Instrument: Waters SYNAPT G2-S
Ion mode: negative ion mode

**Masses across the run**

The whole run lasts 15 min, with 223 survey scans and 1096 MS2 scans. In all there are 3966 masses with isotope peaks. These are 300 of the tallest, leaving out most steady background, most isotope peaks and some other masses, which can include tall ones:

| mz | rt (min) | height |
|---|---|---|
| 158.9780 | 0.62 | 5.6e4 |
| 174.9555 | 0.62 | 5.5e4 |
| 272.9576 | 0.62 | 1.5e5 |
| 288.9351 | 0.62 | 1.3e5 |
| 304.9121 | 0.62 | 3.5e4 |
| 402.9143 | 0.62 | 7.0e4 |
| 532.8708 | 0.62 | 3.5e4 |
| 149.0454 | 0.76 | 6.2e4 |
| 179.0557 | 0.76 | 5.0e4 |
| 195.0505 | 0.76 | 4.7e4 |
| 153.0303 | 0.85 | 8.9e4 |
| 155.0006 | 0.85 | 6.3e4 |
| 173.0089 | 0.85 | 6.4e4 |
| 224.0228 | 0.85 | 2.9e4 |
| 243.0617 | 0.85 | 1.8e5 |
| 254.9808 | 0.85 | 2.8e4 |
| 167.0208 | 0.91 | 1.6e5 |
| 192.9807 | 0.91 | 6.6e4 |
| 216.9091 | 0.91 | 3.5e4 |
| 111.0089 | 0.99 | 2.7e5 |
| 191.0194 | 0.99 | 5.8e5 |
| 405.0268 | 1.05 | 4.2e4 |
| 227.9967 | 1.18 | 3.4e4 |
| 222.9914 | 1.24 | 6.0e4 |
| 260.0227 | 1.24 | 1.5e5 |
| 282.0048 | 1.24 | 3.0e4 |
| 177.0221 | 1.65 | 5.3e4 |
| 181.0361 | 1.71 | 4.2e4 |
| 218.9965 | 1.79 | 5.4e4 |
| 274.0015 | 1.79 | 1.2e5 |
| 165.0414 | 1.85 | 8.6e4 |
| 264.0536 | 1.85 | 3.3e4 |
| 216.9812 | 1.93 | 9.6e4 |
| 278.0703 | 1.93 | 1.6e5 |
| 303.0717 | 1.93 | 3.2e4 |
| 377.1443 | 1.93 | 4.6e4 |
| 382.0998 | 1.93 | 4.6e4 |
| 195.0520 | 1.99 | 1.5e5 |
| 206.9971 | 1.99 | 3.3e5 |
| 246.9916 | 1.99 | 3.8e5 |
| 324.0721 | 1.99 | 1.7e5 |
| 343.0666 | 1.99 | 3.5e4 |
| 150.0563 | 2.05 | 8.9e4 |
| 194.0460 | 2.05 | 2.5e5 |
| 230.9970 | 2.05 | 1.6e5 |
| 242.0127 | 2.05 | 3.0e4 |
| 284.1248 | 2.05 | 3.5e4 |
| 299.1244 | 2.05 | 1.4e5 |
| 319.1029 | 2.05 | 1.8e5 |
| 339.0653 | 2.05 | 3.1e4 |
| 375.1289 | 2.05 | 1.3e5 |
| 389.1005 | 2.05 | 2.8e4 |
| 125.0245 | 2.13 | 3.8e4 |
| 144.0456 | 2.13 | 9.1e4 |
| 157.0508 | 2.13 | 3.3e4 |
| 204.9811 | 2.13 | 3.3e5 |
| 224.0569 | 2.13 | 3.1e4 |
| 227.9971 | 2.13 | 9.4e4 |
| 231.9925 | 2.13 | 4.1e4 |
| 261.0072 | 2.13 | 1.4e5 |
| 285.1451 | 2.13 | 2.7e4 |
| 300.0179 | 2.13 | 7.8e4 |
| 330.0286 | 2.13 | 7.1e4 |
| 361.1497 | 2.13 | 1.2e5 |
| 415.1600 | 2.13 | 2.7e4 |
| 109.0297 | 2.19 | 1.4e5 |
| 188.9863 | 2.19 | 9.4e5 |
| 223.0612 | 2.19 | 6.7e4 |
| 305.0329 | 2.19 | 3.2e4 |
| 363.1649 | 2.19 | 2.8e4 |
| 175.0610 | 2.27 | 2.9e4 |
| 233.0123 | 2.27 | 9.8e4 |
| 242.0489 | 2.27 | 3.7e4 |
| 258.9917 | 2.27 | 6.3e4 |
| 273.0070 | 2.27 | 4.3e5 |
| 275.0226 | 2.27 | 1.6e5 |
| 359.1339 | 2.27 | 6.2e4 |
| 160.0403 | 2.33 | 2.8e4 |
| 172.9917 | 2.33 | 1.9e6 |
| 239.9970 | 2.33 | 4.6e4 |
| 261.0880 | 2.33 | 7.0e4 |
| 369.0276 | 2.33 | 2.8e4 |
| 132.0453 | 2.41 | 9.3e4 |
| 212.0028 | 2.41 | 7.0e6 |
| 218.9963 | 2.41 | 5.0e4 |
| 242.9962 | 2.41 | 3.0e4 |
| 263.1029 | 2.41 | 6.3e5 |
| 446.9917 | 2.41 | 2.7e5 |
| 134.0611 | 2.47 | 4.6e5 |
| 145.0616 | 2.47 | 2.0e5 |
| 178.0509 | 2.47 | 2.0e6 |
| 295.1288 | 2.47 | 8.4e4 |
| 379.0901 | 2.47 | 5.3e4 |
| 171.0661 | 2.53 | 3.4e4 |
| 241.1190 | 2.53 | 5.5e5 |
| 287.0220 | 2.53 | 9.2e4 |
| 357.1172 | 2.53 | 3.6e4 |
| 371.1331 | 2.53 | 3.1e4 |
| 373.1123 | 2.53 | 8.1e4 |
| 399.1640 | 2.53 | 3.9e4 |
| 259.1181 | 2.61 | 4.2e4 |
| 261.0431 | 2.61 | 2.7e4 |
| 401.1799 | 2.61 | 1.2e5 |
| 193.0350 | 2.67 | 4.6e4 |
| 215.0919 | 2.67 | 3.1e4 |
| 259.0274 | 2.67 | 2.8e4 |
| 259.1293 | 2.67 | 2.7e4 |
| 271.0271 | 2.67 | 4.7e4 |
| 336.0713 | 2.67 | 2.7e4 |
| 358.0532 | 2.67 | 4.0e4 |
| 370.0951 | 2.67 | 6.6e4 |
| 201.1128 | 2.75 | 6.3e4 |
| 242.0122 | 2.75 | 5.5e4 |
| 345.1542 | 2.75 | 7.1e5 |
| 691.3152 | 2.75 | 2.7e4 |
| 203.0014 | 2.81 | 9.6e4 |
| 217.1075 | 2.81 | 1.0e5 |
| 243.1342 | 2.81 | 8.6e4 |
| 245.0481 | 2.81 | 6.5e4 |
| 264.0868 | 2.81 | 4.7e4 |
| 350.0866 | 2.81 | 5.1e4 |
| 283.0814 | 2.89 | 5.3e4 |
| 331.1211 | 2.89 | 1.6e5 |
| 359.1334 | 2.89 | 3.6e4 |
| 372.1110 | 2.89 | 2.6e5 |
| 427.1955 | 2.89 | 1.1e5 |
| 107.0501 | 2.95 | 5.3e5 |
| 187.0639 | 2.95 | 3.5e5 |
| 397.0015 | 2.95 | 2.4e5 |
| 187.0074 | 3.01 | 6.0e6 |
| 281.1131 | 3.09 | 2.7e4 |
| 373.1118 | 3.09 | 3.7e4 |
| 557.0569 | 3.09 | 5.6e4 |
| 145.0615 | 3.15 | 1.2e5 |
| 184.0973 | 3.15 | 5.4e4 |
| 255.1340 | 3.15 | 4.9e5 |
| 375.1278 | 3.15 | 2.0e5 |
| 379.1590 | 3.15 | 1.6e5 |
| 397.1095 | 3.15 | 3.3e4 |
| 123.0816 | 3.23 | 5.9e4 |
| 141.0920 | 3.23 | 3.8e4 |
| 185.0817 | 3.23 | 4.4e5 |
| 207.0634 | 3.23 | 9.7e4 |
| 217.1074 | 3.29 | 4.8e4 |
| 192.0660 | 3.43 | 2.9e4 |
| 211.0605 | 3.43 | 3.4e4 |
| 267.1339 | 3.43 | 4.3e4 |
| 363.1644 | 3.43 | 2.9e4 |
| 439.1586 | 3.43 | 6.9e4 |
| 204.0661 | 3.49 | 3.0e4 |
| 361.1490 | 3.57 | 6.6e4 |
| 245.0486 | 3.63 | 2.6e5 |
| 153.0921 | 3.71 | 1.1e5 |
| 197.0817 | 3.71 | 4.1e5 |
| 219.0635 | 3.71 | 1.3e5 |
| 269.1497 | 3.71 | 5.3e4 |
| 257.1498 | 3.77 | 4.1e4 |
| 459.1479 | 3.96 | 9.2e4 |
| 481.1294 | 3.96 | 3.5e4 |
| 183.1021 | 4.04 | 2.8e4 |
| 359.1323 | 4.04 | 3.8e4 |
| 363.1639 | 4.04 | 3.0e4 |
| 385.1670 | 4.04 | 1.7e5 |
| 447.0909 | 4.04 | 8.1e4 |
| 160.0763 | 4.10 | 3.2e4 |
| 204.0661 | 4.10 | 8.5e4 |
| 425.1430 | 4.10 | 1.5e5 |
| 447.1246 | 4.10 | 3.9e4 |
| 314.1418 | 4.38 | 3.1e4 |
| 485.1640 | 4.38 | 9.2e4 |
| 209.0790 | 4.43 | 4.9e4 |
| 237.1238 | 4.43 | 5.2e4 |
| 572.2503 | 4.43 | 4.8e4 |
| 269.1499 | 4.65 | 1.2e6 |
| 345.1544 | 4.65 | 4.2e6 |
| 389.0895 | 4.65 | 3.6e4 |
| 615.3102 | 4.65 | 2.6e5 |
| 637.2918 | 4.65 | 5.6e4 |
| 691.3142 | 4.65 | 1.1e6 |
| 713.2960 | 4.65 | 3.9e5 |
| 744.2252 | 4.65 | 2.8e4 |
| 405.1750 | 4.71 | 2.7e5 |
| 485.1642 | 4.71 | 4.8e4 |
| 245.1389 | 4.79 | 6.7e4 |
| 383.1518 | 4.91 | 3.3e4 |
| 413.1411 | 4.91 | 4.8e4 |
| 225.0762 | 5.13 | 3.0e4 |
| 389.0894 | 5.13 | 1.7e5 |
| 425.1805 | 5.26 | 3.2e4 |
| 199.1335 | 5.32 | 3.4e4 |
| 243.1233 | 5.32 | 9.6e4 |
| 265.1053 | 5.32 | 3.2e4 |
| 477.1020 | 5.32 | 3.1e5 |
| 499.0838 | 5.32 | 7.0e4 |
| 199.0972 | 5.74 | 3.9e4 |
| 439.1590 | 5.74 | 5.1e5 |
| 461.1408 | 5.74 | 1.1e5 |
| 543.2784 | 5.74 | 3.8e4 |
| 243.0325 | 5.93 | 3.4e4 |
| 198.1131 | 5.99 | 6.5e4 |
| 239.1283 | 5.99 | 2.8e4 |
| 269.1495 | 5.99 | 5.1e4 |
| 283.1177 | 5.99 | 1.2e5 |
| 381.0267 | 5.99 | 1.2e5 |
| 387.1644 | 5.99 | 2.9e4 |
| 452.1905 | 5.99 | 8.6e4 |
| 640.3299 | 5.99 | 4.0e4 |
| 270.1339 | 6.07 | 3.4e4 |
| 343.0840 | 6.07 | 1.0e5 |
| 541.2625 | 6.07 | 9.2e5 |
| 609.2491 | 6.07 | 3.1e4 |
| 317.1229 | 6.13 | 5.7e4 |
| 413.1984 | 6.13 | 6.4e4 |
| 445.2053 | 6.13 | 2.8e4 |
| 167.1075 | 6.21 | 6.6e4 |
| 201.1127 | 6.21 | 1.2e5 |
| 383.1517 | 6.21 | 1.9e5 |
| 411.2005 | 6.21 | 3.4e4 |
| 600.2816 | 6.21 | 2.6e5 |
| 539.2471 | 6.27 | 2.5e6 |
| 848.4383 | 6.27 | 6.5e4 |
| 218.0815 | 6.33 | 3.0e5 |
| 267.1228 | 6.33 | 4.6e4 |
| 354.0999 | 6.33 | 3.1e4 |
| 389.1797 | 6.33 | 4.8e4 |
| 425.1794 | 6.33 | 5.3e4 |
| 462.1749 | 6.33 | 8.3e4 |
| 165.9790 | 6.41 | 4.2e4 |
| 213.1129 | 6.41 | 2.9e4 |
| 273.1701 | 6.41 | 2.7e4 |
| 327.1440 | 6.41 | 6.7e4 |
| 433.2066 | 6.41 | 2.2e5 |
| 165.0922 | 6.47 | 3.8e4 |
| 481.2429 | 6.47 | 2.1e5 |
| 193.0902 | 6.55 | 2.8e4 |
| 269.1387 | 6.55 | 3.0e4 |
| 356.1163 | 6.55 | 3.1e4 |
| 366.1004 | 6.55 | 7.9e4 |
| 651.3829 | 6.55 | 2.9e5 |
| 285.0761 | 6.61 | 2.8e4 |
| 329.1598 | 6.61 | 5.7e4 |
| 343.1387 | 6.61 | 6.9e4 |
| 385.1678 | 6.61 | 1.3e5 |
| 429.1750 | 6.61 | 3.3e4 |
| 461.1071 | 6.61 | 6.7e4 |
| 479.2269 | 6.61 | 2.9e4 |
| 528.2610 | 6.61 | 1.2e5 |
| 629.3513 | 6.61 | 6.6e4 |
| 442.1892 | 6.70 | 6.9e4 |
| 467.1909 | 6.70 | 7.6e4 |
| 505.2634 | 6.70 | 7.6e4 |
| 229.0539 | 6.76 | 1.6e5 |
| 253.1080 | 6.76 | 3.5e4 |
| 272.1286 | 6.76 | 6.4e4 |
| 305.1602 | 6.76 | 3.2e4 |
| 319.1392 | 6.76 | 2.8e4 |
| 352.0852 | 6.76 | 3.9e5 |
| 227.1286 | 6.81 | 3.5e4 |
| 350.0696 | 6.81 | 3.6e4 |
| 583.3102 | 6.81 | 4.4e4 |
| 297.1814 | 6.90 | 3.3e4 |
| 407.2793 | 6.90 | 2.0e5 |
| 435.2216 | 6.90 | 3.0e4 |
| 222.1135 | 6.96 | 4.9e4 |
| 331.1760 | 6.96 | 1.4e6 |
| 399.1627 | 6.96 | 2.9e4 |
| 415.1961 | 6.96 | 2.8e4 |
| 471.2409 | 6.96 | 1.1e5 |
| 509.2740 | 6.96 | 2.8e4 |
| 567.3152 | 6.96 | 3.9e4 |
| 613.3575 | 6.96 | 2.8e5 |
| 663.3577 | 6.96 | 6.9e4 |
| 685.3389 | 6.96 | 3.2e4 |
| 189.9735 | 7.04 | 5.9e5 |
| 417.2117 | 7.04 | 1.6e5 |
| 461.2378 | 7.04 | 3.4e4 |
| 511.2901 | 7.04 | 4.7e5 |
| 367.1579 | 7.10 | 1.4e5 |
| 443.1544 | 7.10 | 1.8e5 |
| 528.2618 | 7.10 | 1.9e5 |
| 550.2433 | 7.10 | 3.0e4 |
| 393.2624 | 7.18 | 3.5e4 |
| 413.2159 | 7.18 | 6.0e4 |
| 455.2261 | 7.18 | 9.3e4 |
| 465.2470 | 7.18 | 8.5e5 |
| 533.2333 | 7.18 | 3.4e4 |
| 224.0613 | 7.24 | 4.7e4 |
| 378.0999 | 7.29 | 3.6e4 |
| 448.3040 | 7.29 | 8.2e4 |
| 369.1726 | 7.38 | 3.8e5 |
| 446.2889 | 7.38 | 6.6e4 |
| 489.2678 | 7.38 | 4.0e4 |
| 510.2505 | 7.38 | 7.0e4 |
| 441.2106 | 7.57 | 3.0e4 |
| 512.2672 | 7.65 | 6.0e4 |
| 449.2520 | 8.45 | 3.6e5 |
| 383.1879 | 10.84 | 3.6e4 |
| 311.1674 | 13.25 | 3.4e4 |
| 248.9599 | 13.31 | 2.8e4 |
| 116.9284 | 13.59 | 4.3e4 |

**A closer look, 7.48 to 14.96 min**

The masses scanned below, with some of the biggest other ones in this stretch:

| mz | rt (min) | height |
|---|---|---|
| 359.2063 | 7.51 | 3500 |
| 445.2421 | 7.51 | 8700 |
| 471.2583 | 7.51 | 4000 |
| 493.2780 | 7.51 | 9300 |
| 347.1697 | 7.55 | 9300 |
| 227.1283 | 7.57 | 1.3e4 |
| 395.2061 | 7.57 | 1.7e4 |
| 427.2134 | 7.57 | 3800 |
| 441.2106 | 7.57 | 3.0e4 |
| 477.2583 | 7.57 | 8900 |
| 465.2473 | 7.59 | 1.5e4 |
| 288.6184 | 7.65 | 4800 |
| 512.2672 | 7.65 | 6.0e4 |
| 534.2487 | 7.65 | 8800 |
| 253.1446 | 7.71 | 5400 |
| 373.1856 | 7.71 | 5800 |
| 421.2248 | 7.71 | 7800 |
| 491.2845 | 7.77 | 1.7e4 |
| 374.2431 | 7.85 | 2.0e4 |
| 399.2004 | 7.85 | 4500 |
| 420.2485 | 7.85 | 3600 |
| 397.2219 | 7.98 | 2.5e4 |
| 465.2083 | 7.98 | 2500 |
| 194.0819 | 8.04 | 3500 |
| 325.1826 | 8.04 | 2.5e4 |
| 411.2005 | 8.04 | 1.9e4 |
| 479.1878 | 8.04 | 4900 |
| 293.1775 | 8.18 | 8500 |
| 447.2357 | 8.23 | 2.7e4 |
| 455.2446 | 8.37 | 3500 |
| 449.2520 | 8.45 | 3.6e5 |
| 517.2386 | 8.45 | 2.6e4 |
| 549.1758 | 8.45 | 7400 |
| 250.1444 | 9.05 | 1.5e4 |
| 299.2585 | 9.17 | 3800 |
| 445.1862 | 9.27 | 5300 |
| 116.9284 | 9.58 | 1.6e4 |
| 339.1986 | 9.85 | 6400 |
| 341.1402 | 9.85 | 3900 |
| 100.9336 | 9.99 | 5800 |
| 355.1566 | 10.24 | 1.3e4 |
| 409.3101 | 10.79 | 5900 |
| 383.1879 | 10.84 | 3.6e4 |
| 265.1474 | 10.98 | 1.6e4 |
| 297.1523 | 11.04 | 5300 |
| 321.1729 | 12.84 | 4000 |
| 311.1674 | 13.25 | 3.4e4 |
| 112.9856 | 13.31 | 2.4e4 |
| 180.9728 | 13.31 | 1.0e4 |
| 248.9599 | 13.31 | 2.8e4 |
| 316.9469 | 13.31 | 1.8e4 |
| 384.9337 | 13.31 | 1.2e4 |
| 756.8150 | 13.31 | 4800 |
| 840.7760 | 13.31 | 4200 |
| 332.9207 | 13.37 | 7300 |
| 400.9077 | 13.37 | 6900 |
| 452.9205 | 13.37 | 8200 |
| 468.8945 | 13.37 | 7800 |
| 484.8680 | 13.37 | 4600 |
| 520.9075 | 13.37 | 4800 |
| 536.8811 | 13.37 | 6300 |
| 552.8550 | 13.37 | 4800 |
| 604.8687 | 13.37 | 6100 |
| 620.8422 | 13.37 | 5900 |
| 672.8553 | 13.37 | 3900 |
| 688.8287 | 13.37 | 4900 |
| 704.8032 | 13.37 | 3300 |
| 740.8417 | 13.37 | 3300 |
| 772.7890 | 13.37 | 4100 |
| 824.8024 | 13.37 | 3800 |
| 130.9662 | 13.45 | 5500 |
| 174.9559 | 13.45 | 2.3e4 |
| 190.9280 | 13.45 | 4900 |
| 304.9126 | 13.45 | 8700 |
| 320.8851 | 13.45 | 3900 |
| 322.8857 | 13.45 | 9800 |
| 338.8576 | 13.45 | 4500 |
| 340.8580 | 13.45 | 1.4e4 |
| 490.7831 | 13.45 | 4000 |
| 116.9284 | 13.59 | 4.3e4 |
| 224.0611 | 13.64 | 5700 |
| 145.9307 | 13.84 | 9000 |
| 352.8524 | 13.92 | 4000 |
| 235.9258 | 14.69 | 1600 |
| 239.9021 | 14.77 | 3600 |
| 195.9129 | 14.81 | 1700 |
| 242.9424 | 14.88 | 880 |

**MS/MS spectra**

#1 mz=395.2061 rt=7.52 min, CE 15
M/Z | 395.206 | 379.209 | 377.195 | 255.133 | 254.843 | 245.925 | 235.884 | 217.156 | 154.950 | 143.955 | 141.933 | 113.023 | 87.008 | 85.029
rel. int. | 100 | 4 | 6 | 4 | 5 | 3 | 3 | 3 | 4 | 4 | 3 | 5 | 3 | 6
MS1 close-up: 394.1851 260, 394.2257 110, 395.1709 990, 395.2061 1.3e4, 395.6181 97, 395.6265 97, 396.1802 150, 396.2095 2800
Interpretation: Tentative composition C21H31O7-.

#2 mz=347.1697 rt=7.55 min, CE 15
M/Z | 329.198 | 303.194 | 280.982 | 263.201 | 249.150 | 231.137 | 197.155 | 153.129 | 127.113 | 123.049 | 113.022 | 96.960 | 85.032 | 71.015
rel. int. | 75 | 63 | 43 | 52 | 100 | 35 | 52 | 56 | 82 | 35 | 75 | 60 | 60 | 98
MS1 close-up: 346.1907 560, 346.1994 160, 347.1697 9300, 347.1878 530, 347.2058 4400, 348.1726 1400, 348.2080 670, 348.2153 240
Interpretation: Not annotated.

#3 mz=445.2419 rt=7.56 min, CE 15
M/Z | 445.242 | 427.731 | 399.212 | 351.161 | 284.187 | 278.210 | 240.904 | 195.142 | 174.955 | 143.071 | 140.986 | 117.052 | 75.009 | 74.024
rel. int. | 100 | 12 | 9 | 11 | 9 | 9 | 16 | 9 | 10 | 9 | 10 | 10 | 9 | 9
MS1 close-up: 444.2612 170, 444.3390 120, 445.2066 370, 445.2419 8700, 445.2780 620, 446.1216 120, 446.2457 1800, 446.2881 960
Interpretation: Tentative composition C22H37O9-. A better scan would help confirm this.

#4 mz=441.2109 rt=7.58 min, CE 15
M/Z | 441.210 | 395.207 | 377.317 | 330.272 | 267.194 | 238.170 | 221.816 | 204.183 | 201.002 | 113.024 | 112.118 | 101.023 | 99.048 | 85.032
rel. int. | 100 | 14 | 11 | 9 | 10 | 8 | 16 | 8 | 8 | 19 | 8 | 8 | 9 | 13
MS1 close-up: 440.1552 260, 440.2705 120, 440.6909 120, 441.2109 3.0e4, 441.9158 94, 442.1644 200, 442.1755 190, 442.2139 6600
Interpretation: Tentative composition C22H33O9-. Another ion of the same compound would help confirm this.

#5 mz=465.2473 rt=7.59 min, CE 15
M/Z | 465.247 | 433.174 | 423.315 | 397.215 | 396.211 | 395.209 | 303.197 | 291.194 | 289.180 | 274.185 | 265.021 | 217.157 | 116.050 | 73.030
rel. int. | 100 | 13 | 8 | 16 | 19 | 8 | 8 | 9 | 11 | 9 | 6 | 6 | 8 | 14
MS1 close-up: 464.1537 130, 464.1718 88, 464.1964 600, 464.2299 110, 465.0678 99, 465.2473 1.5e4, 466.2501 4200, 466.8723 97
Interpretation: Mass differences fit C6H10O5 to 303.197.

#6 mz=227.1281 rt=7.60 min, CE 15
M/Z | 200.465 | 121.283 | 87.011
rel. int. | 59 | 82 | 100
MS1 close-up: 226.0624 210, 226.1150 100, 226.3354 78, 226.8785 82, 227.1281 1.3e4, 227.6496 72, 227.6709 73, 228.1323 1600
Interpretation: The ion is C12H19O4-. A better scan would help confirm this. Some main peaks are unassigned, so the spectrum may be mixed.

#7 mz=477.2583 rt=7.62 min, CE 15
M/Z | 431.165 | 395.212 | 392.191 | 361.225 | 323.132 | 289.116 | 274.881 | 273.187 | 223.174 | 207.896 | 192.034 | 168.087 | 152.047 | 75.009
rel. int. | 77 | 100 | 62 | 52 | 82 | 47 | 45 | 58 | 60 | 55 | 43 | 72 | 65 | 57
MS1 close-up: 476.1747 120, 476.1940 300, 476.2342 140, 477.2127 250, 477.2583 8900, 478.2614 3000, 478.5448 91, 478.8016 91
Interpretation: Unassigned.

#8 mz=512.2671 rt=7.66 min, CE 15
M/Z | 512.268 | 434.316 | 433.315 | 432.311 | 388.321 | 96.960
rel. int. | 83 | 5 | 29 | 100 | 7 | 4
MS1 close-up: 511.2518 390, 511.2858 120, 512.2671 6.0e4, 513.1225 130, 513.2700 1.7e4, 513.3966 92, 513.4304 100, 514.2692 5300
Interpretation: Sulfoglycolithocholic acid, CC(CCC(=O)NCC(=O)O)C1CCC2C3CCC4CC(OS(=O)(=O)O)CCC4(C)C3CCC12C; C26H43NO7S, [M-H]-. No standard was run. Confidence 0.91.
Peaks: 96.960: HO4S- hydrogen sulfate; 388.321: C25H42NO2-; 432.311: C26H42NO4- (SO3 lost); 512.268: C26H42NO7S- precursor
Ranked candidates for C26H43NO7S [M-H]-: Sulfoglycolithocholic acid, CC(CCC(=O)NCC(=O)O)C1CCC2C3CCC4CC(OS(=O)(=O)O)CCC4(C)C3CCC12C 0.91; something else 0.09

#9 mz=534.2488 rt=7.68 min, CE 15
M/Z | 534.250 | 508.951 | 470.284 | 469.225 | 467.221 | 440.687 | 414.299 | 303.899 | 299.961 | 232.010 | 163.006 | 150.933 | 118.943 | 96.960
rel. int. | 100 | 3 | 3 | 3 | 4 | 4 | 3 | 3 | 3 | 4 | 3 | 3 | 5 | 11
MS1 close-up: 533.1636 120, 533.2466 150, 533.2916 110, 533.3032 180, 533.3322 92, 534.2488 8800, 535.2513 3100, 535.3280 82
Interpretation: Elutes with scan 8, and the two masses fit one molecule, C26H43NO7S, as [M-H]- there and [M+Na-2H]- here. So this ion is probably C26H41NNaO7S-.

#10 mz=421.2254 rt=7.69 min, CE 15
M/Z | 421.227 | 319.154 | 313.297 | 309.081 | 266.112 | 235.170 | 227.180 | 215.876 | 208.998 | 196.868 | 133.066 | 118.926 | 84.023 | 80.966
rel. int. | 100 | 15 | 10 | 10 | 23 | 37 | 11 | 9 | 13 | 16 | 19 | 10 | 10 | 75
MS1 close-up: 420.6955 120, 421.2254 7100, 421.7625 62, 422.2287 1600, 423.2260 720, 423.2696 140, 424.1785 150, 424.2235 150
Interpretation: Tentative composition C20H37O7S-. A better scan would help confirm this. Confidence 0.70.
Peaks: 80.966: HO3S-; 133.066: C9H9O-; 227.180: C17H23-; 235.170: C15H23O2-; 421.227: C20H37O7S- precursor
Ranked candidates for C20H38O7S [M-H]-: Docusate, CCCCC(CC)COC(=O)CC(C(=O)OCC(CC)CCCC)S(=O)(=O)O 0.28; 1,4-dioctoxy-1,4-dioxobutane-2-sulfonic acid, CCCCCCCCOC(=O)CC(C(=O)OCCCCCCCC)S(=O)(=O)O 0.03; something else 0.69

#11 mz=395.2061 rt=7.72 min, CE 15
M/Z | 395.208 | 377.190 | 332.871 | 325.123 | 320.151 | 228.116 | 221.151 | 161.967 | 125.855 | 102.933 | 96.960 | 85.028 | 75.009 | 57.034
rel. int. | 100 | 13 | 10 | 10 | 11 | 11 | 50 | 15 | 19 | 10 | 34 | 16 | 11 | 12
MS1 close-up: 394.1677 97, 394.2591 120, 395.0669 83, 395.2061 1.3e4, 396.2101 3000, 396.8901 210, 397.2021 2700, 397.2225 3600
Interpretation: Appears at about the same time as scan 4, which has this ion among its fragments, so it may be a piece broken off in the ion source. From this scan alone: Tentative composition C21H31O7-. A better scan would help confirm this.

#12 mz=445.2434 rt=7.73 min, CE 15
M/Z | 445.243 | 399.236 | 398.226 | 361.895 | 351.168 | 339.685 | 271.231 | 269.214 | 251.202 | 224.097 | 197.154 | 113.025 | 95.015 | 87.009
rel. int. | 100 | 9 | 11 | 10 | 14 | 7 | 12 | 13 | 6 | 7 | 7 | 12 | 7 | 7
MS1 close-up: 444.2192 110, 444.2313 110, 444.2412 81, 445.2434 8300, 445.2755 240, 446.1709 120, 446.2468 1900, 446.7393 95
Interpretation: Tentative composition C22H37O9-.

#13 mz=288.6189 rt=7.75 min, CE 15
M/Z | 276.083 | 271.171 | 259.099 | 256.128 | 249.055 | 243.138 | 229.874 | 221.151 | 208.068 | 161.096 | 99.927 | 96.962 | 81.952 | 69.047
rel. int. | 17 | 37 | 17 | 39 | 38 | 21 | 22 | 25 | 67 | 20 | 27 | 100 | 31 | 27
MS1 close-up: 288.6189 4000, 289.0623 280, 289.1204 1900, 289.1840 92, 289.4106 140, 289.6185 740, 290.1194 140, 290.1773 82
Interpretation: Reads as multiply charged ion. Another ion of the same compound would help confirm this. Confidence 0.90.

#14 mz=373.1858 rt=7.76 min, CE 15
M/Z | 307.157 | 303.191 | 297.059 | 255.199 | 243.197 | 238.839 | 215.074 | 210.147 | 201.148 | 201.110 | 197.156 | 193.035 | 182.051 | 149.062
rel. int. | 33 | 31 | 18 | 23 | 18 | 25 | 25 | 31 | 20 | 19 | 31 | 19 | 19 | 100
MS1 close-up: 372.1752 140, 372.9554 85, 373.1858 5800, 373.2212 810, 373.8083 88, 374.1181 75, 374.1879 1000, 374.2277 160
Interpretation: Tentative composition C18H29O8-. A better scan would help confirm this.

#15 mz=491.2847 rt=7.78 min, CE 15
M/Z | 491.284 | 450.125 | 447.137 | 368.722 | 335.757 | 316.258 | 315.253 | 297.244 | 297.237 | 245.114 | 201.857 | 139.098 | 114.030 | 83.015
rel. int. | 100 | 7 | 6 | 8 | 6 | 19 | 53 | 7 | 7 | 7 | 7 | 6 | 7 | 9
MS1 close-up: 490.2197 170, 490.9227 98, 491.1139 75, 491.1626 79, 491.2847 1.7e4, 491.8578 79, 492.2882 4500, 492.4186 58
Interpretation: Mass differences fit C6H8O6 to 315.253.

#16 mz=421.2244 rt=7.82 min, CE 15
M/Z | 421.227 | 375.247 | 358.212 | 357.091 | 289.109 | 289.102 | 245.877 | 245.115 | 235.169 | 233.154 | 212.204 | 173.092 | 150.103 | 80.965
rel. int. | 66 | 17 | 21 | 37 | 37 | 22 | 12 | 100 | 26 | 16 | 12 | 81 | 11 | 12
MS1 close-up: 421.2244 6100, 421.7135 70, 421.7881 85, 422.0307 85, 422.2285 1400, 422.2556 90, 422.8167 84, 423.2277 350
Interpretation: Tentative composition C20H37O7S-. A better scan would help confirm this. Some main peaks are unassigned, so the spectrum may be mixed.

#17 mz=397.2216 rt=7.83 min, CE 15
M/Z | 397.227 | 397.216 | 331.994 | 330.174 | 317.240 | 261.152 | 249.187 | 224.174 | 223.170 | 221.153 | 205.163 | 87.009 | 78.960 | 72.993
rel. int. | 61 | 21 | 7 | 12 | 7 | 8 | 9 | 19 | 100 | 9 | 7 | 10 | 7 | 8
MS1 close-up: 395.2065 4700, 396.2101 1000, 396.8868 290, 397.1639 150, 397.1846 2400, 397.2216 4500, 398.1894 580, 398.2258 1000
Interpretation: Tentative composition C21H33O7-. A better scan would help confirm this. Confidence 0.80.
Peaks: 72.993: C2HO3-; 87.009: C3H3O3-; 221.153: C14H21O2-; 223.170: C14H23O2-; 249.187: C16H25O2-; 261.152: C16H21O3-; 397.227: C21H33O7- precursor

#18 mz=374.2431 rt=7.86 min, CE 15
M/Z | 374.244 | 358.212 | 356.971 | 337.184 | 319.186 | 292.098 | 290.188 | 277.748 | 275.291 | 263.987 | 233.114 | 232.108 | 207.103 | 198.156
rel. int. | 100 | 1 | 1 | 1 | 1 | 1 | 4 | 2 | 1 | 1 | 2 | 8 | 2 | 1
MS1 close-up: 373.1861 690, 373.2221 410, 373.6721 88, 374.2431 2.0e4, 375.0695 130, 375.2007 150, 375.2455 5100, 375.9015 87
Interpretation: Tentative composition C21H32N3O3-. A better scan would help confirm this.

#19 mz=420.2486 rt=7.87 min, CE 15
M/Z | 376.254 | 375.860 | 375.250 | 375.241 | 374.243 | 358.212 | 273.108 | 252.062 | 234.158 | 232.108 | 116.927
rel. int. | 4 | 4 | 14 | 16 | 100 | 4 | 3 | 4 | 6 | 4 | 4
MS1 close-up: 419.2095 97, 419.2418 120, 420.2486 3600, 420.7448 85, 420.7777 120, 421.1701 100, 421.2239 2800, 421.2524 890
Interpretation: Tentative composition C22H34N3O5-. Another ion of the same compound would help confirm this. Confidence 0.85.
Peaks: 232.108: C12H14N3O2-; 252.062: C10H10N3O5-; 374.243: C21H32N3O3- (CH2O2 lost)

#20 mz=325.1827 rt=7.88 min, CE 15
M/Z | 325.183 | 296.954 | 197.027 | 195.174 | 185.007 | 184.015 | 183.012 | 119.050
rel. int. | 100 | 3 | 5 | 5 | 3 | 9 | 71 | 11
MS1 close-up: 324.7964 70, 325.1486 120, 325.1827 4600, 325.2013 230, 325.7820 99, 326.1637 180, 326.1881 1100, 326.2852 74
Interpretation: C18H29O3S-; most likely C18H30O3S as [M-H]-. No structure assigned. Confidence 0.96. Likely class: Benzene and substituted derivatives.
Peaks: 119.050: C8H7O-; 183.012: C8H7O3S-; 195.174: C13H23O-; 197.027: C9H9O3S-; 325.183: C18H29O3S- precursor
Ranked candidates for C18H30O3S [M-H]-: 4-dodecan-6-ylbenzenesulfonic acid, CCCCCCC(CCCCC)c1ccc(S(=O)(=O)O)cc1 0.24; 4-dodecan-3-ylbenzenesulfonic acid, CCCCCCCCCC(CC)c1ccc(S(=O)(=O)O)cc1 0.13; 4-dodecan-5-ylbenzenesulfonic acid, CCCCCCCC(CCCC)c1ccc(S(=O)(=O)O)cc1 0.11; Dodecylbenzenesulfonic acid, CCCCCCCCCCCCc1ccc(S(=O)(=O)O)cc1 0.05; 4-dodecan-4-ylbenzenesulfonic acid, CCCCCCCCC(CCC)c1ccc(S(=O)(=O)O)cc1 0.04; something else 0.43

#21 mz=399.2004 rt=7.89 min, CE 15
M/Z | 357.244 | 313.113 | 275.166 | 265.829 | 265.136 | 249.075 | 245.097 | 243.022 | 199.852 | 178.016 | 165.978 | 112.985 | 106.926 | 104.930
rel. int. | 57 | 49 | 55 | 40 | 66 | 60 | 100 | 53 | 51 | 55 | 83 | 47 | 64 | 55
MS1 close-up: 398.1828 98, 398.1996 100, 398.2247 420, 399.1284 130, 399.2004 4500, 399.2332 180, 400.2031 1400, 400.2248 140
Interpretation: Tentative composition C20H31O8-. A better scan would help confirm this. Some main peaks are unassigned, so the spectrum may be mixed.

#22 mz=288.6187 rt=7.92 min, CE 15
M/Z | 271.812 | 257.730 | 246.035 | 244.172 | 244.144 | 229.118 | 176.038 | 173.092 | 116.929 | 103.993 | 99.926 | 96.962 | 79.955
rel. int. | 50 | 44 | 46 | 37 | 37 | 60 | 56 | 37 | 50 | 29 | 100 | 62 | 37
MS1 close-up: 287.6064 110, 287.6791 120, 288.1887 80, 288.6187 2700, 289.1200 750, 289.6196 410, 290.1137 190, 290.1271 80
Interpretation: Reads as inorganic or metal-containing ion. A better scan would help confirm this. Confidence 0.78.

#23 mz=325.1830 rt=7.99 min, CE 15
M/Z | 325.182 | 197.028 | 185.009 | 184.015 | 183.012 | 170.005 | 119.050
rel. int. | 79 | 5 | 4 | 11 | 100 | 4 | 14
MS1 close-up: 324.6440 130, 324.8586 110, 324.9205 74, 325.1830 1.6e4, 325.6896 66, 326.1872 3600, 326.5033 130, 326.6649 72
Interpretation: C18H29O3S-; most likely C18H30O3S as [M-H]-. No structure assigned. Confidence 1.00. Likely class: Benzene and substituted derivatives.
Peaks: 119.050: C8H7O-; 183.012: C8H7O3S-; 197.028: C9H9O3S-; 325.182: C18H29O3S- precursor
Ranked candidates for C18H30O3S [M-H]-: 4-dodecan-6-ylbenzenesulfonic acid, CCCCCCC(CCCCC)c1ccc(S(=O)(=O)O)cc1 0.24; 4-dodecan-3-ylbenzenesulfonic acid, CCCCCCCCCC(CC)c1ccc(S(=O)(=O)O)cc1 0.13; 4-dodecan-5-ylbenzenesulfonic acid, CCCCCCCC(CCCC)c1ccc(S(=O)(=O)O)cc1 0.11; Dodecylbenzenesulfonic acid, CCCCCCCCCCCCc1ccc(S(=O)(=O)O)cc1 0.05; 4-dodecan-4-ylbenzenesulfonic acid, CCCCCCCCC(CCC)c1ccc(S(=O)(=O)O)cc1 0.04; something else 0.43

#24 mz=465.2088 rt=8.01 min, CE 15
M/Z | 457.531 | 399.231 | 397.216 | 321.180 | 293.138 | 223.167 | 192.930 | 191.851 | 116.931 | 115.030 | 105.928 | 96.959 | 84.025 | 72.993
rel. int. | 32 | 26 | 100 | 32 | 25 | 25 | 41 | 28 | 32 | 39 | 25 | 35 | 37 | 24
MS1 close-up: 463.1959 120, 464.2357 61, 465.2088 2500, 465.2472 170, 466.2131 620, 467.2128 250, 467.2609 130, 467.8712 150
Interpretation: Tentative composition C22H34NaO9-. Another ion of the same compound would help confirm this. Some main peaks are unassigned, so the spectrum may be mixed.

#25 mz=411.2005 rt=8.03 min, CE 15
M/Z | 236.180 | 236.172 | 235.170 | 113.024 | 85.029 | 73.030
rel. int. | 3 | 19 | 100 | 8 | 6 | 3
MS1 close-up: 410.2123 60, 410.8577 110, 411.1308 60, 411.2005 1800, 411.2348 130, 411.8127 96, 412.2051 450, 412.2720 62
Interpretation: Tentative composition C21H31O8-. A better scan would help confirm this. Confidence 0.71.
Peaks: 85.029: C4H5O2-; 113.024: C5H5O3-; 235.170: C15H23O2-

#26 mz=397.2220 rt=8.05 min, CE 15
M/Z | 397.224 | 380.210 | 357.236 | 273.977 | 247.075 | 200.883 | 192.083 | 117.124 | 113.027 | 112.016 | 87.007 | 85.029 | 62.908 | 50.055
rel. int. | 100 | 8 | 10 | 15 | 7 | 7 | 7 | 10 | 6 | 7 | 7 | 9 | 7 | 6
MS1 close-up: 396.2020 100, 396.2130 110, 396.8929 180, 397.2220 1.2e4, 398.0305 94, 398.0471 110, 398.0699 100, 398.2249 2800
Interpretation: Tentative composition C21H33O7-.

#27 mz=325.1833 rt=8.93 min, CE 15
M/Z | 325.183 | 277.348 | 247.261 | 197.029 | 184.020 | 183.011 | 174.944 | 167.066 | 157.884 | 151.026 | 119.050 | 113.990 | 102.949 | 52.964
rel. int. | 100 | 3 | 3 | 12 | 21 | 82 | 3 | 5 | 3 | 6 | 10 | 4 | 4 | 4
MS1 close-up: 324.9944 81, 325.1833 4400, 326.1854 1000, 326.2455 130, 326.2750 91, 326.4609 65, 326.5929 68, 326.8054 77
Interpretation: C18H29O3S-; most likely C18H30O3S as [M-H]-. No structure assigned. Confidence 0.99.
Peaks: 119.050: C8H7O-; 183.011: C8H7O3S-; 197.029: C9H9O3S-; 325.183: C18H29O3S- precursor

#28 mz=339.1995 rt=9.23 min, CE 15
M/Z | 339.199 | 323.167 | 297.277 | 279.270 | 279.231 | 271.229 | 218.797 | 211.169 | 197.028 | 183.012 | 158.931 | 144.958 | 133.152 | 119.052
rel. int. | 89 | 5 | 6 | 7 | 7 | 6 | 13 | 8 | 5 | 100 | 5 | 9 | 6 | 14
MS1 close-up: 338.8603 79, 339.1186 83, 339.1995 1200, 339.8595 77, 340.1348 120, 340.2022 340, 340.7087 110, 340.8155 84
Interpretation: C19H31O3S-; most likely C19H32O3S as [M-H]-. No structure assigned. Confidence 0.92.
Peaks: 183.012: C8H7O3S-; 197.028: C9H9O3S-; 211.169: C13H23O2-; 279.231: C18H31O2- (COS lost); 323.167: C18H27O3S- (CH4 lost); 339.199: C19H31O3S- precursor
Ranked candidates for C19H32O3S [M-H]-: 4-tridecylbenzenesulfonic acid, CCCCCCCCCCCCCc1ccc(S(=O)(=O)O)cc1 0.35; 4-(5-methyldodecan-3-yl)benzenesulfonic acid, CCCCCCCC(C)CC(CC)c1ccc(S(=O)(=O)O)cc1 0.04; 4-tridecan-3-ylbenzenesulfonic acid, CCCCCCCCCCC(CC)c1ccc(S(=O)(=O)O)cc1 0.03; something else 0.58

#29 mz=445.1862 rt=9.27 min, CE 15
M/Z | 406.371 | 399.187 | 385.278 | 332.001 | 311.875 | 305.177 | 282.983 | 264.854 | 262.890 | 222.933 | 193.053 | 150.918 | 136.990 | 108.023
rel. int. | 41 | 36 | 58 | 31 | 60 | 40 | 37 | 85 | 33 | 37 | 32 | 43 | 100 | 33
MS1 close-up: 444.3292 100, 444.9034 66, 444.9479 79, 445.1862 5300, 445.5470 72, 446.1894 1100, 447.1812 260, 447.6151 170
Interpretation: Tentative composition C24H29O8-. Some main peaks are unassigned, so the spectrum may be mixed.

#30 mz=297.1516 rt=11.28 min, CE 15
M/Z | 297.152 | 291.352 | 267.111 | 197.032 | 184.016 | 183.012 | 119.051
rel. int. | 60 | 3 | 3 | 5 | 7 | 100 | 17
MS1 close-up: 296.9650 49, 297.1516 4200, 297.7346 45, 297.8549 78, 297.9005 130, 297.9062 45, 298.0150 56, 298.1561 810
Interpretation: C16H25O3S-; most likely C16H26O3S as [M-H]-. No structure assigned. Confidence 0.95.
Peaks: 119.051: C8H7O-; 183.012: C8H7O3S-; 297.152: C16H25O3S- precursor
Ranked candidates for C16H26O3S [M-H]-: 4-decan-3-ylbenzenesulfonic acid, CCCCCCCC(CC)c1ccc(S(=O)(=O)O)cc1 0.18; 4-decan-2-ylbenzenesulfonic acid, CCCCCCCCC(C)c1ccc(S(=O)(=O)O)cc1 0.07; 4-decylbenzenesulfonic acid, CCCCCCCCCCc1ccc(S(=O)(=O)O)cc1 0.05; 4-decan-5-ylbenzenesulfonic acid, CCCCCC(CCCC)c1ccc(S(=O)(=O)O)cc1 0.04; C10-LAS, CCCCCCC(CCC)c1ccc(S(=O)(=O)O)cc1 0.04; something else 0.62

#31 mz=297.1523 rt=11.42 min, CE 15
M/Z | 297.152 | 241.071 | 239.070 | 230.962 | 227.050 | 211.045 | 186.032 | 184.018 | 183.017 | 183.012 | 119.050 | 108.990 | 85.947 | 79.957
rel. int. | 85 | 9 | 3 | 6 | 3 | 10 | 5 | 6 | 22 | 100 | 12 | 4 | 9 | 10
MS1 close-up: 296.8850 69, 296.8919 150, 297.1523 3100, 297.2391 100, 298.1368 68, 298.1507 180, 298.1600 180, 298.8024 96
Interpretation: C16H25O3S-; most likely C16H26O3S as [M-H]-. No structure assigned. Confidence 0.97.
Peaks: 119.050: C8H7O-; 183.012: C8H7O3S-; 211.045: C10H11O3S- (C6H14 lost); 297.152: C16H25O3S- precursor
Ranked candidates for C16H26O3S [M-H]-: C10-LAS, CCCCCCC(CCC)c1ccc(S(=O)(=O)O)cc1 0.06; 4-decan-5-ylbenzenesulfonic acid, CCCCCC(CCCC)c1ccc(S(=O)(=O)O)cc1 0.05; 4-decan-3-ylbenzenesulfonic acid, CCCCCCCC(CC)c1ccc(S(=O)(=O)O)cc1 0.04; something else 0.85

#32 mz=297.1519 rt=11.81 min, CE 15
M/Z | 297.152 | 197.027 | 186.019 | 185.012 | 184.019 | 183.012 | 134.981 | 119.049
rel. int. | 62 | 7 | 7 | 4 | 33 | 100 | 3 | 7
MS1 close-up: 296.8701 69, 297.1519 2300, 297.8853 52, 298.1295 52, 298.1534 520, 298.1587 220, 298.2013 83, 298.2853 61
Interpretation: C16H25O3S-; most likely C16H26O3S as [M-H]-. No structure assigned. Confidence 0.99.
Peaks: 119.049: C8H7O-; 183.012: C8H7O3S-; 197.027: C9H9O3S-; 297.152: C16H25O3S- precursor

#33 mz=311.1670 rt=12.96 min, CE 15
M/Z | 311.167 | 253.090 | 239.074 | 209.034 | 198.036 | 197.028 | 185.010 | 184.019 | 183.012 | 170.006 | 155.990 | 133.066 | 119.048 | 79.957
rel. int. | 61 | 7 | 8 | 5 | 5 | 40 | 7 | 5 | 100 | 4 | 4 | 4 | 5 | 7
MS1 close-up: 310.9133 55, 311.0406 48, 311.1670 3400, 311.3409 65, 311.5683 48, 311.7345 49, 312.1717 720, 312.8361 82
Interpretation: C17H27O3S-; most likely C17H28O3S as [M-H]-. No structure assigned. Confidence 0.94.
Peaks: 183.012: C8H7O3S-; 197.028: C9H9O3S-; 239.074: C12H15O3S- (C5H12 lost); 253.090: C13H17O3S- (C4H10 lost); 311.167: C17H27O3S- precursor
Ranked candidates for C17H28O3S [M-H]-: 4-undecan-3-ylbenzenesulfonic acid, CCCCCCCCC(CC)c1ccc(S(=O)(=O)O)cc1 0.13; 4-undecan-6-ylbenzenesulfonic acid, CCCCCC(CCCCC)c1ccc(S(=O)(=O)O)cc1 0.11; C11-LAS, CCCCCCC(CCCC)c1ccc(S(=O)(=O)O)cc1 0.07; 4-undecan-2-ylbenzenesulfonic acid, CCCCCCCCCC(C)c1ccc(S(=O)(=O)O)cc1 0.07; something else 0.62

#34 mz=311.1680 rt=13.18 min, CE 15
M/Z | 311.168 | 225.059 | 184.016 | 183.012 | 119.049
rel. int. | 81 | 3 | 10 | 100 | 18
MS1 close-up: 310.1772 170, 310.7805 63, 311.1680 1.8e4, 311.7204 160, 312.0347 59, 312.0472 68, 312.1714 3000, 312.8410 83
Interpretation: C17H27O3S-; most likely C17H28O3S as [M-H]-. No structure assigned. Confidence 0.98.
Peaks: 119.049: C8H7O-; 183.012: C8H7O3S-; 311.168: C17H27O3S- precursor
Ranked candidates for C17H28O3S [M-H]-: 4-undecan-3-ylbenzenesulfonic acid, CCCCCCCCC(CC)c1ccc(S(=O)(=O)O)cc1 0.13; 4-undecan-6-ylbenzenesulfonic acid, CCCCCC(CCCCC)c1ccc(S(=O)(=O)O)cc1 0.11; C11-LAS, CCCCCCC(CCCC)c1ccc(S(=O)(=O)O)cc1 0.07; 4-undecan-2-ylbenzenesulfonic acid, CCCCCCCCCC(C)c1ccc(S(=O)(=O)O)cc1 0.07; something else 0.62

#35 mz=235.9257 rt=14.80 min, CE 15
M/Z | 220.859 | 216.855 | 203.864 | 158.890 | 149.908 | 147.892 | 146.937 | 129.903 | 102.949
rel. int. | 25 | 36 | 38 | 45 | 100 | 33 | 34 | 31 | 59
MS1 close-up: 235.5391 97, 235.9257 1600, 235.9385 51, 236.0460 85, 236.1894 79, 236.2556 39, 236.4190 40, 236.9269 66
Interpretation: Reads as inorganic or metal-containing ion. A better scan would help confirm this. Confidence 0.78.

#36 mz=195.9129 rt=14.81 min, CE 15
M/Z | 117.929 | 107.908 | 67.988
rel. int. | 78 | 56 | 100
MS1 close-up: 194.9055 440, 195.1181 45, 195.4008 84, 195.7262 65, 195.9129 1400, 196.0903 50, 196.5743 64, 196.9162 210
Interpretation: Tentative composition C5HCl3NO-. Some main peaks are unassigned, so the spectrum may be mixed.

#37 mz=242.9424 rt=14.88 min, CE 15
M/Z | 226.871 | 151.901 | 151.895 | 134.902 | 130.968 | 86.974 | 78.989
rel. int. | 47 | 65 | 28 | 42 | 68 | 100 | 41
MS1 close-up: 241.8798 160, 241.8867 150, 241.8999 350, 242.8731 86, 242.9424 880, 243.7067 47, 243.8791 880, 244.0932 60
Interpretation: Reads as inorganic or metal-containing ion. A better scan would help confirm this. Confidence 0.78.

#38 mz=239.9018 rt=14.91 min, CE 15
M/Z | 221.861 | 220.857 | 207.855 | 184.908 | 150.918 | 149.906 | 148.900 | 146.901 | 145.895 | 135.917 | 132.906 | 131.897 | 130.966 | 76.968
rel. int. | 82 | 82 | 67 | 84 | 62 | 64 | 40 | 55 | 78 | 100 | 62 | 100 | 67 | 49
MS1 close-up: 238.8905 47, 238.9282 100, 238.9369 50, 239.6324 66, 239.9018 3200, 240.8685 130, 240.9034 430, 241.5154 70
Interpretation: Reads as inorganic or metal-containing ion. A better scan would help confirm this. Confidence 0.78.

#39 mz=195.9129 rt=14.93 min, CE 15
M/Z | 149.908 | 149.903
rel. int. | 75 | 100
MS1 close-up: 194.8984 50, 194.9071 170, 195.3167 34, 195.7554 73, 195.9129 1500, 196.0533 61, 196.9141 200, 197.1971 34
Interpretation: Tentative composition C5HCl3NO-. A better scan would help confirm this. Some main peaks are unassigned, so the spectrum may be mixed.

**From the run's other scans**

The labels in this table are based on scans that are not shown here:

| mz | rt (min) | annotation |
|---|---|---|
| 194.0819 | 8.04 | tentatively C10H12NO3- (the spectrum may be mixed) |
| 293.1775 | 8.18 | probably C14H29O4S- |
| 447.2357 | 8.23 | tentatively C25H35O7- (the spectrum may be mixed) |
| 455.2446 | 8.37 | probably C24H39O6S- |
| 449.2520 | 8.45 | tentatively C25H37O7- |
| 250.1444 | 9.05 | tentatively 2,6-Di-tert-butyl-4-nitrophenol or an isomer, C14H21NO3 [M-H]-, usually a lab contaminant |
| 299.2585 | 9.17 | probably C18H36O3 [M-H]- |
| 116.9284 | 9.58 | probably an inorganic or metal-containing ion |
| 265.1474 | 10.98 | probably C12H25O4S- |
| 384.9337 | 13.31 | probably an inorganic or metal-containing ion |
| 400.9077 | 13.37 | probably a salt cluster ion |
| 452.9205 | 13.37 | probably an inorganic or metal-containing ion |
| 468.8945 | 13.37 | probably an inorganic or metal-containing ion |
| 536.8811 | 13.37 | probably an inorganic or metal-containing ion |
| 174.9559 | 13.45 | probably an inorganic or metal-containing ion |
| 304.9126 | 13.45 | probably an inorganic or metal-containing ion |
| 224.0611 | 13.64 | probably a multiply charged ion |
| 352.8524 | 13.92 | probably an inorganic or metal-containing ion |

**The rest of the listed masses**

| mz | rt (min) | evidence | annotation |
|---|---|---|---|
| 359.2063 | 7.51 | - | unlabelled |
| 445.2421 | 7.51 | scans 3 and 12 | tentatively C22H37O9- |
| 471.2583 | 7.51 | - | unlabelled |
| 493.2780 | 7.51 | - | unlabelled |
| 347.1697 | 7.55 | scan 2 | unlabelled |
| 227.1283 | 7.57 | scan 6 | probably C12H19O4- (the spectrum may be mixed) |
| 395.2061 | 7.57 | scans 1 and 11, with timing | C21H31O7-, probably an in-source fragment of the molecule that gives 441.2106 (tentatively C22H33O9-) |
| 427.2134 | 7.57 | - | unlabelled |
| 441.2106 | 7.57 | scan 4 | tentatively C22H33O9- |
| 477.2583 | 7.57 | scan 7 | unlabelled |
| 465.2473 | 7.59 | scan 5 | unlabelled |
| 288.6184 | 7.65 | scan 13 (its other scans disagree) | probably a multiply charged ion |
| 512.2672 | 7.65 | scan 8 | Sulfoglycolithocholic acid, C26H43NO7S [M-H]- |
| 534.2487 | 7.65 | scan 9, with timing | probably [M+Na-2H]- of the molecule that gives 512.2672 (Sulfoglycolithocholic acid) |
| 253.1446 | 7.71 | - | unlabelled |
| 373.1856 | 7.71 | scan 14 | tentatively C18H29O8- |
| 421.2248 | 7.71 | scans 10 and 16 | tentatively C20H37O7S- |
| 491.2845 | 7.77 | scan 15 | unlabelled |
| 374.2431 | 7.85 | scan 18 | tentatively C21H32N3O3- |
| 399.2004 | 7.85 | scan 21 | tentatively C20H31O8- (the spectrum may be mixed) |
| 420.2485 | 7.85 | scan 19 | tentatively C22H34N3O5- |
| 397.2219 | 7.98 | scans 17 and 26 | tentatively C21H33O7- |
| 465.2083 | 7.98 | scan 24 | tentatively C22H34NaO9- (the spectrum may be mixed) |
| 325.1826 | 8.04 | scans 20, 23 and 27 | probably C18H30O3S [M-H]- |
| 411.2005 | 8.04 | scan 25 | tentatively C21H31O8- |
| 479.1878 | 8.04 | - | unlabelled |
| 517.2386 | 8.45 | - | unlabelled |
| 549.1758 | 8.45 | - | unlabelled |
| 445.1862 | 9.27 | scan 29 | tentatively C24H29O8- (the spectrum may be mixed) |
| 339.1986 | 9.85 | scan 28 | probably C19H32O3S [M-H]- |
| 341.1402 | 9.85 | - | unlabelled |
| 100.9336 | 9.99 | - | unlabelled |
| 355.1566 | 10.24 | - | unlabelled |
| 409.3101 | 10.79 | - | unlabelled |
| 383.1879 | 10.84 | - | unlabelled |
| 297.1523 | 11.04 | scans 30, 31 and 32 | probably C16H26O3S [M-H]- |
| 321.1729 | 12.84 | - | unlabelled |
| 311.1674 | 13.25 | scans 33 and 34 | probably C17H28O3S [M-H]- |
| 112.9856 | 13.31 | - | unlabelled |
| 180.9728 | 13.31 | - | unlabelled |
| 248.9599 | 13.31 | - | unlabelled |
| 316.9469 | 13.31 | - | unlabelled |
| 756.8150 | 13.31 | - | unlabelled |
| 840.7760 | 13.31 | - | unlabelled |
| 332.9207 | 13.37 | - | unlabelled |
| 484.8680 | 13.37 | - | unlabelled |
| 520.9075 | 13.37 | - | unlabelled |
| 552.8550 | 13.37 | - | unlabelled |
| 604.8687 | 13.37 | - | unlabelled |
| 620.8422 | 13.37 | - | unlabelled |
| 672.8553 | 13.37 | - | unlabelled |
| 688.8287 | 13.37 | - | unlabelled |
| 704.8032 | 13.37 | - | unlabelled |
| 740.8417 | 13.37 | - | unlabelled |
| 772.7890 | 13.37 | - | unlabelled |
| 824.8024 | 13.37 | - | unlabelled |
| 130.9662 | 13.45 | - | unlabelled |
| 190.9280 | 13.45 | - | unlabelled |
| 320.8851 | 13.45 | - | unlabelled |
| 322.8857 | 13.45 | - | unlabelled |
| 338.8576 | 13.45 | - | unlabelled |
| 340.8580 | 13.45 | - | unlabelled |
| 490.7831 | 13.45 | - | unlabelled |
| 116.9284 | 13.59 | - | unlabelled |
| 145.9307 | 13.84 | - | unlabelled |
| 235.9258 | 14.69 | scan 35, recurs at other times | probably an inorganic or metal-containing ion (perhaps background, or a peak's tail) |
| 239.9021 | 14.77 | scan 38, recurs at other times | probably an inorganic or metal-containing ion (perhaps background, or a peak's tail) |
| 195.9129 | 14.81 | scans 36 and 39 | tentatively C5HCl3NO- (the spectrum may be mixed) |
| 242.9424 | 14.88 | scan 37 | probably an inorganic or metal-containing ion |

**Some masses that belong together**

- At 7.65 min, 2 masses probably come from one molecule, Sulfoglycolithocholic acid (C26H43NO7S): 512.2672 [M-H]- and 534.2487 [M+Na-2H]-.